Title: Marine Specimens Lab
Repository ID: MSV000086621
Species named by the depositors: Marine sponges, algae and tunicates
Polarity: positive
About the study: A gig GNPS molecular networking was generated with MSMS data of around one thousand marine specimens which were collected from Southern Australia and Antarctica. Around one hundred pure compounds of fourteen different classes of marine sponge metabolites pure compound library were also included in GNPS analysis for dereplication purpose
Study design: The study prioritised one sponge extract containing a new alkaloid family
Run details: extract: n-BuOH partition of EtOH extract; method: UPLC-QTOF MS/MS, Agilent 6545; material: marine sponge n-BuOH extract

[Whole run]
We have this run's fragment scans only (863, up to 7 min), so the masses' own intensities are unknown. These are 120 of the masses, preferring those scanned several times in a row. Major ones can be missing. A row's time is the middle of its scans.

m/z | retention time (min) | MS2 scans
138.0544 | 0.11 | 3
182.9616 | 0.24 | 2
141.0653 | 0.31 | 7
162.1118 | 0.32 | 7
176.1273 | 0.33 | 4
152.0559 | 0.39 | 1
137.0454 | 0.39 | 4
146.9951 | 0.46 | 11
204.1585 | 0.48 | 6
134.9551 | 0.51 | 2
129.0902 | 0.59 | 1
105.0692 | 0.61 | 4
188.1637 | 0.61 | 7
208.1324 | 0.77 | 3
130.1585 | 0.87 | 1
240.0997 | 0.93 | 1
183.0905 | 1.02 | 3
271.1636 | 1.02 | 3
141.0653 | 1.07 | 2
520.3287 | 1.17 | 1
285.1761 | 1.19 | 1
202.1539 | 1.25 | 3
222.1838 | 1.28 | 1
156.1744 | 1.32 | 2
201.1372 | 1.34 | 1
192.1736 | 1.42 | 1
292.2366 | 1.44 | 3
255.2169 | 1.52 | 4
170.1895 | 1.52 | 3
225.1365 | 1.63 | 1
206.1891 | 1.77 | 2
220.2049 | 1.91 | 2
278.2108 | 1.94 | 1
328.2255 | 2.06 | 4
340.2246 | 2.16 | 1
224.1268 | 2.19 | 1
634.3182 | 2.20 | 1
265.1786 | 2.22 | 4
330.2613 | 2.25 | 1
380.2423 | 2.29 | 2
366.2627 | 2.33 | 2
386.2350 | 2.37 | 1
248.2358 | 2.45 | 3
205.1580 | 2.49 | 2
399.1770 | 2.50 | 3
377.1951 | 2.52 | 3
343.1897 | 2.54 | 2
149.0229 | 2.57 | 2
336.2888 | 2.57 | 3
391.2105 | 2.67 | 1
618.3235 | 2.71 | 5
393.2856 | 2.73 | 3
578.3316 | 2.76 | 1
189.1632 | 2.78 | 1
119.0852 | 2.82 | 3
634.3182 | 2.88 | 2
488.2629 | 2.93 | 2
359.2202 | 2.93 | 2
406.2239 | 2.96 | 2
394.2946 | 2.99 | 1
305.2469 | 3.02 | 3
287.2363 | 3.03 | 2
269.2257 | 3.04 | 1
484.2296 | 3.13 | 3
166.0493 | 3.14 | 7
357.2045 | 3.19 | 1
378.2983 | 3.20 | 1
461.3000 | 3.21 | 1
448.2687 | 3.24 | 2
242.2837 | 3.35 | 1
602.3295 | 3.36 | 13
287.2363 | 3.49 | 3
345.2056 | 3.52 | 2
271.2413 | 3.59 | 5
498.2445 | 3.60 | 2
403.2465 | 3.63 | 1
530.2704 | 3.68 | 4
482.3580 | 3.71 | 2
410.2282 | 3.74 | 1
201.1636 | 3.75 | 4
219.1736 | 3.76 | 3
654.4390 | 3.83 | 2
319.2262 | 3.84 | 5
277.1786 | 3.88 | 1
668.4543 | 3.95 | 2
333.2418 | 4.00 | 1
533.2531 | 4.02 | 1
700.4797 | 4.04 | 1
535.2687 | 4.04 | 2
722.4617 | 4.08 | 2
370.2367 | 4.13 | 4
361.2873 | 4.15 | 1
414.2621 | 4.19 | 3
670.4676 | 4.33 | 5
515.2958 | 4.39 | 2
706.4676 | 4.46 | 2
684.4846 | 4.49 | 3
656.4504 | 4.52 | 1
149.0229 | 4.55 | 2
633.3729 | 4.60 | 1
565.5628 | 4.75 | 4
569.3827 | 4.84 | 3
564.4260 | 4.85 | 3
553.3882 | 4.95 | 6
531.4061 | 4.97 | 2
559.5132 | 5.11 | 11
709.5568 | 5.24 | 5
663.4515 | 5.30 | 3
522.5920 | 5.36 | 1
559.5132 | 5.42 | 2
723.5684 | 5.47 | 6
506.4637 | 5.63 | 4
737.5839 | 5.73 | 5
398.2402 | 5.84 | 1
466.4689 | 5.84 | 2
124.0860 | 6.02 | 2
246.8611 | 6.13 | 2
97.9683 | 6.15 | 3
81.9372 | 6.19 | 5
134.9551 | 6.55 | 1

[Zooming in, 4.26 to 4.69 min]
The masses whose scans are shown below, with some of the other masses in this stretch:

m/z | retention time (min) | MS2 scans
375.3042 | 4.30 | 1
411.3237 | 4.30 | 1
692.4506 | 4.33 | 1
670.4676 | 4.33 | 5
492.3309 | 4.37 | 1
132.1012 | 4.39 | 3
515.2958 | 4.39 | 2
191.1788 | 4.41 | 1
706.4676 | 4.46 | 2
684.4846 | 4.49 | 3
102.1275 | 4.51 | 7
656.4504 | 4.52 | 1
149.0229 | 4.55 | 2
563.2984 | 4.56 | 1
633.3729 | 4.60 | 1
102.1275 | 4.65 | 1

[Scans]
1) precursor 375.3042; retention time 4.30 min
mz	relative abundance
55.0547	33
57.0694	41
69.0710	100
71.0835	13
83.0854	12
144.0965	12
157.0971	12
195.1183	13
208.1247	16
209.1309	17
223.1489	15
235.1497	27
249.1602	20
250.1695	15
The ion is C28H39+. A better scan would help confirm this.
Peak assignments:
- 55.0547 C4H7+
- 57.0694 C4H9+
- 69.0710 C5H9+
- 83.0854 C6H11+
- 195.1183 C15H15+ (C13H24 lost)
- 209.1309 C16H17+ (C12H22 lost)
- 223.1489 C17H19+ (C11H20 lost)
- 235.1497 C18H19+ (C10H20 lost)

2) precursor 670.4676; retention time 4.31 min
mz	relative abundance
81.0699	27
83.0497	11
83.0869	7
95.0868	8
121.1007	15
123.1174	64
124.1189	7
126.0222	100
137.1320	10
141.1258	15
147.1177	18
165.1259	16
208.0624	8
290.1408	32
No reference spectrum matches. Candidate ion formulas, none certain: C37H68NO7S+ 0.16. Low-mass fragments fit 147.1177 C11H15+, 123.1174 C9H15+, 95.0868 C7H11+, 83.0869 C6H11+, 81.0699 C6H9+.

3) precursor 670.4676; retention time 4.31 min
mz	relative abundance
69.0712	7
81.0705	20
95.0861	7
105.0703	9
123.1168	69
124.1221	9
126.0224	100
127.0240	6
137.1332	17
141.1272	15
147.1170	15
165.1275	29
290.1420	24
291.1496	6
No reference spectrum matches. Formula: undetermined. Low-mass fragments fit 147.1170 C11H15+, 137.1332 C10H17+, 123.1168 C9H15+, 105.0703 C8H9+, 95.0861 C7H11+, 81.0705 C6H9+, 69.0712 C5H9+.

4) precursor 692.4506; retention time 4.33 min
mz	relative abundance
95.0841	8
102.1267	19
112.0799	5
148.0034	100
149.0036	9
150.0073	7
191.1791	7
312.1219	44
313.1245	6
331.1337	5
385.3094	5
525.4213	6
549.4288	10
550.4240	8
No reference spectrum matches. Candidate ion formulas, none certain: C35H67NO10P+ 0.10. Low-mass fragments fit 102.1267 C6H16N+.

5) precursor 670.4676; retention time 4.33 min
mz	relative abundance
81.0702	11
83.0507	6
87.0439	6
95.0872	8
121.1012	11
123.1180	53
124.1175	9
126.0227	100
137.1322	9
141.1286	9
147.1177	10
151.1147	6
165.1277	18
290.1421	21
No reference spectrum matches. Candidate ion formulas, none certain: C37H68NO7S+ 0.20. Low-mass fragments fit 141.1286 C9H17O+, 137.1322 C10H17+, 123.1180 C9H15+, 121.1012 C9H13+, 87.0439 C4H7O2+, 81.0702 C6H9+.

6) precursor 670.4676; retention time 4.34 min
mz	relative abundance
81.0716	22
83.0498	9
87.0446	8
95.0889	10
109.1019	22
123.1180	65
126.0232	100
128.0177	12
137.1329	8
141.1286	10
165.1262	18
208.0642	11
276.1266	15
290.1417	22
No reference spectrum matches. Formula: undetermined. Low-mass fragments fit 141.1286 C9H17O+, 137.1329 C10H17+, 123.1180 C9H15+, 109.1019 C8H13+, 87.0446 C4H7O2+.

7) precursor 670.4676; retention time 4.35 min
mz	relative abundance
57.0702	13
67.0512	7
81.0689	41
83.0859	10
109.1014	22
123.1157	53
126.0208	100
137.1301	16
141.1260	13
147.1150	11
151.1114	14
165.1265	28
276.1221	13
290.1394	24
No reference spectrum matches. Formula: undetermined. Low-mass fragments fit 109.1014 C8H13+, 83.0859 C6H11+, 57.0702 C4H9+.

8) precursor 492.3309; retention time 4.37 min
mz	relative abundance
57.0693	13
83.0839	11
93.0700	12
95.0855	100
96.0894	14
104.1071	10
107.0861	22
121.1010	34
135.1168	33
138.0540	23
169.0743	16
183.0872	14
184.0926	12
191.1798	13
Ion formula probably C28H46NO6+.
Peak assignments:
- 57.0693 C4H9+
- 93.0700 C7H9+
- 95.0855 C7H11+
- 104.1071 C5H14NO+
- 107.0861 C8H11+
- 121.1010 C9H13+
- 135.1168 C10H15+
- 138.0540 C7H8NO2+
- 183.0872 C6H15O6+
- 191.1798 C14H23+

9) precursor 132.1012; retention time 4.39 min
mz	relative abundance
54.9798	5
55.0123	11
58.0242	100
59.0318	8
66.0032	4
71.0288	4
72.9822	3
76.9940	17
Ion formula probably C6H14NO2+. Much of the strong signal is not assigned to this ion.

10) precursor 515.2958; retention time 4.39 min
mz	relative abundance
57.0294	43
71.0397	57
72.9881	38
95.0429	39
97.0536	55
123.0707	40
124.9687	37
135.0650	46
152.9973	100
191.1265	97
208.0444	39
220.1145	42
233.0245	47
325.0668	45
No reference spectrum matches. Formula: undetermined.

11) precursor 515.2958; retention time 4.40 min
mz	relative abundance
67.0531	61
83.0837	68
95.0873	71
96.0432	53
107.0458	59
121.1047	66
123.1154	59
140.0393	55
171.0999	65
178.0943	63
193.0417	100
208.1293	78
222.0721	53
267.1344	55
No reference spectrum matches. Formula: undetermined.

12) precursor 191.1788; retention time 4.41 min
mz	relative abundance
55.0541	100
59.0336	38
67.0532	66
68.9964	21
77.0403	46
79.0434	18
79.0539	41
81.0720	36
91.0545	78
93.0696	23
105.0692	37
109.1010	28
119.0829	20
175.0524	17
The ion is C14H23+.
Peak assignments:
- 55.0541 C4H7+ (C10H16 lost)
- 67.0532 C5H7+ (C9H16 lost)
- 79.0539 C6H7+ (C8H16 lost)
- 91.0545 C7H7+ (C7H16 lost)
- 93.0696 C7H9+ (C7H14 lost)
- 105.0692 C8H9+ (C6H14 lost)
- 109.1010 C8H13+ (C6H10 lost)

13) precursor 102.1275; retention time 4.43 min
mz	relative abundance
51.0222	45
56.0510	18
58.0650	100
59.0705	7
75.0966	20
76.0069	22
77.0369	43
The ion is C6H16N+. A better scan would help confirm this.

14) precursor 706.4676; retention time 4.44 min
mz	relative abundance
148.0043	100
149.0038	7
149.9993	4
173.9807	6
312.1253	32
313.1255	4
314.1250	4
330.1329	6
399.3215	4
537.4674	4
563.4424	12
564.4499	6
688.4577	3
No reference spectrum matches. Candidate ion formulas, none certain: C38H69NNaO7S+ 0.27.

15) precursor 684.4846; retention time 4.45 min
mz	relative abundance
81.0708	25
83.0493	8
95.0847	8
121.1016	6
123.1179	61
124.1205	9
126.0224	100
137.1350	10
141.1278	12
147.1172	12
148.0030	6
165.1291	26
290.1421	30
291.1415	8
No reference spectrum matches. Candidate ion formulas, none certain: C38H70NO7S+ 0.18. Low-mass fragments fit 147.1172 C11H15+, 123.1179 C9H15+, 121.1016 C9H13+, 81.0708 C6H9+.

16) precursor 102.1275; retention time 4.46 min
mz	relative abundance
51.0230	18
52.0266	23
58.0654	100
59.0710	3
Ion C6H16N+, likely [M+H]+ of C6H15N; structure open. Class: Organonitrogen compounds.
Candidates for C6H15N [M+H]+, with the chance of each:
- Triethylamine, CCN(CC)CC 0.27
- Dipropylamine, CCCNCCC 0.10
- 1,3-Dimethylbutylamine, CC(C)CC(C)N 0.10
- N,N-dimethylbutylamine, CCCCN(C)C 0.07
- none of these 0.46
Peak assignments:
- 58.0654 C3H8N+ (C3H8 lost)

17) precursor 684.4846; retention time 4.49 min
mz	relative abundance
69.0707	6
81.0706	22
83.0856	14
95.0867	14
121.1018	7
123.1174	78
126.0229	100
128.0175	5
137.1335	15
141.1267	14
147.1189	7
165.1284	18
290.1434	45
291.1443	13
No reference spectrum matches. Formula: undetermined. Low-mass fragments fit 165.1284 C11H17O+, 137.1335 C10H17+, 123.1174 C9H15+, 121.1018 C9H13+, 95.0867 C7H11+, 83.0856 C6H11+, 81.0706 C6H9+, 69.0707 C5H9+.

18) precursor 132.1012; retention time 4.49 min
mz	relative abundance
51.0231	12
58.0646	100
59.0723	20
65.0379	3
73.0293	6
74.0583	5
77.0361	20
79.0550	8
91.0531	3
Ion C6H14NO2+, likely [M+H]+ of C6H13NO2; structure open.
Candidates, with the chance of each:
- Alanine betaine, CC(C(=O)[O-])[N+](C)(C)C as [M+H]+ 0.33
- (2-methoxy-2-oxoethyl)-trimethylazanium, COC(=O)C[N+](C)(C)C as [M]+ 0.07
- Beta-alanine betaine, C[N+](C)(C)CCC(=O)[O-] as [M+H]+ 0.04
- (3-hydroxy-2-oxopropyl)-trimethylazanium, C[N+](C)(C)CC(=O)CO as [M]+ 0.04
- none of these 0.52
Peak assignments:
- 51.0231 C4H3+
- 58.0646 C3H8N+ (C3H6O2 lost)
- 73.0293 C3H5O2+ (C3H9N lost)
- 79.0550 C6H7+ (2 H2O + NH3 lost)

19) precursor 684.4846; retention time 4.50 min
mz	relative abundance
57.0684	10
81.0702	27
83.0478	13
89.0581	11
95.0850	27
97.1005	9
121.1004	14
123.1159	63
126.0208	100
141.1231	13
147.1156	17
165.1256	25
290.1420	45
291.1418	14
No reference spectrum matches. Formula: undetermined. Low-mass fragments fit 97.1005 C7H13+, 89.0581 C4H9O2+, 81.0702 C6H9+, 57.0684 C4H9+.

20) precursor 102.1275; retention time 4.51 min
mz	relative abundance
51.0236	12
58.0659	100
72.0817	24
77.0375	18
Ion C6H16N+, likely [M+H]+ of C6H15N; structure open. Class: Organonitrogen compounds.
Candidates for C6H15N [M+H]+, with the chance of each:
- Triethylamine, CCN(CC)CC 0.30
- hexylamine, CCCCCCN 0.07
- N,N-dimethylbutylamine, CCCCN(C)C 0.05
- none of these 0.58
Peak assignments:
- 58.0659 C3H8N+ (C3H8 lost)
- 72.0817 C4H10N+ (C2H6 lost)

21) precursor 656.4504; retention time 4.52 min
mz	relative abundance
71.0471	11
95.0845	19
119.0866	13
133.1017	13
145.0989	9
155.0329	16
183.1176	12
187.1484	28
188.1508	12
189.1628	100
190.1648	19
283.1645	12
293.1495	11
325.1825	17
Ion formula probably C39H62NO7+.
Peak assignments:
- 95.0845 C7H11+
- 119.0866 C9H11+
- 133.1017 C10H13+
- 155.0329 C7H7O4+
- 183.1176 C14H15+
- 187.1484 C14H19+
- 189.1628 C14H21+

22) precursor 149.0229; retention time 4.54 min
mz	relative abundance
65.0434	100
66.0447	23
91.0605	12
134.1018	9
The ion is C8H5O3+. A better scan would help confirm this. Much of the strong signal is not assigned to this ion.

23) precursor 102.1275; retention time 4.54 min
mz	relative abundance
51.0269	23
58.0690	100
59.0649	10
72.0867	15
The ion is C6H16N+. A better scan would help confirm this. Much of the strong signal is not assigned to this ion.

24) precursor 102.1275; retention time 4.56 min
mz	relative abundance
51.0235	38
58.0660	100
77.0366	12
Likely Triethylamine, CCN(CC)CC (C6H15N, [M+H]+). Class: Organonitrogen compounds.
Candidates for C6H15N [M+H]+, with the chance of each:
- Triethylamine, CCN(CC)CC 0.76
- none of these 0.24
Peak assignments:
- 58.0660 C3H8N+ (C3H8 lost)

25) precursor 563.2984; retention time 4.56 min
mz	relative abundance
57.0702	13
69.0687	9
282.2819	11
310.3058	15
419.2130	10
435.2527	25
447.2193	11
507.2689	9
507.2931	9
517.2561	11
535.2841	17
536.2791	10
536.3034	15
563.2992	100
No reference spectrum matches. Formula: undetermined. Mass differences fit C2H6O to 517.2561. Low-mass fragments fit 69.0687 C5H9+, 57.0702 C4H9+.

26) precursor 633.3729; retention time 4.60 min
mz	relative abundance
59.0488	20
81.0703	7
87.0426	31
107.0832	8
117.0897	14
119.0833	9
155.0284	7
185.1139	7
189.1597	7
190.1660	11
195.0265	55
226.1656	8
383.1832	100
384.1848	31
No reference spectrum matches. Formula: undetermined. Low-mass fragments fit 87.0426 C4H7O2+, 81.0703 C6H9+, 59.0488 C3H7O+.

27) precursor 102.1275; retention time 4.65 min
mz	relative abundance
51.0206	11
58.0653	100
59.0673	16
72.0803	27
Ion C6H16N+, likely [M+H]+ of C6H15N; structure open. Class: Organonitrogen compounds.
Candidates for C6H15N [M+H]+, with the chance of each:
- Triethylamine, CCN(CC)CC 0.30
- hexylamine, CCCCCCN 0.10
- N,N-dimethylbutylamine, CCCCN(C)C 0.06
- none of these 0.54
Peak assignments:
- 58.0653 C3H8N+ (C3H8 lost)
- 72.0803 C4H10N+ (C2H6 lost)

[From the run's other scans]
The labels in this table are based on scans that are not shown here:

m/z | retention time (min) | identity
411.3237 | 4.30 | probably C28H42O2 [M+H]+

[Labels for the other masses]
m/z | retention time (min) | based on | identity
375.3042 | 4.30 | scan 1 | probably C28H39+
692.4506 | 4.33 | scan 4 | unknown
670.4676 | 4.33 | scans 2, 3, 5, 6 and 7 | unknown
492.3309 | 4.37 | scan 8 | tentatively C28H46NO6+
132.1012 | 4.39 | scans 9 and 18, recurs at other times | probably C6H13NO2 [M+H]+ (perhaps background, or a peak's tail)
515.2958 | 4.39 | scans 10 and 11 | unknown
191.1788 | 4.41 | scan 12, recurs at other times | C14H23+ (perhaps background, or a peak's tail)
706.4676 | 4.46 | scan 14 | unknown
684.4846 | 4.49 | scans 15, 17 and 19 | unknown
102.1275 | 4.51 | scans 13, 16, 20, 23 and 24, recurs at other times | likely Triethylamine, C6H15N [M+H]+, usually a lab contaminant (perhaps background, or a peak's tail)
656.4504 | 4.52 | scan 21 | tentatively C39H62NO7+
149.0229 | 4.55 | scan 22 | probably C8H5O3+ (the spectrum may be mixed)
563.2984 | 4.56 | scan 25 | unknown
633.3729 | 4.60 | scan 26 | unknown
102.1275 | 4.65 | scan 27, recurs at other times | probably C6H15N [M+H]+ (perhaps background, or a peak's tail)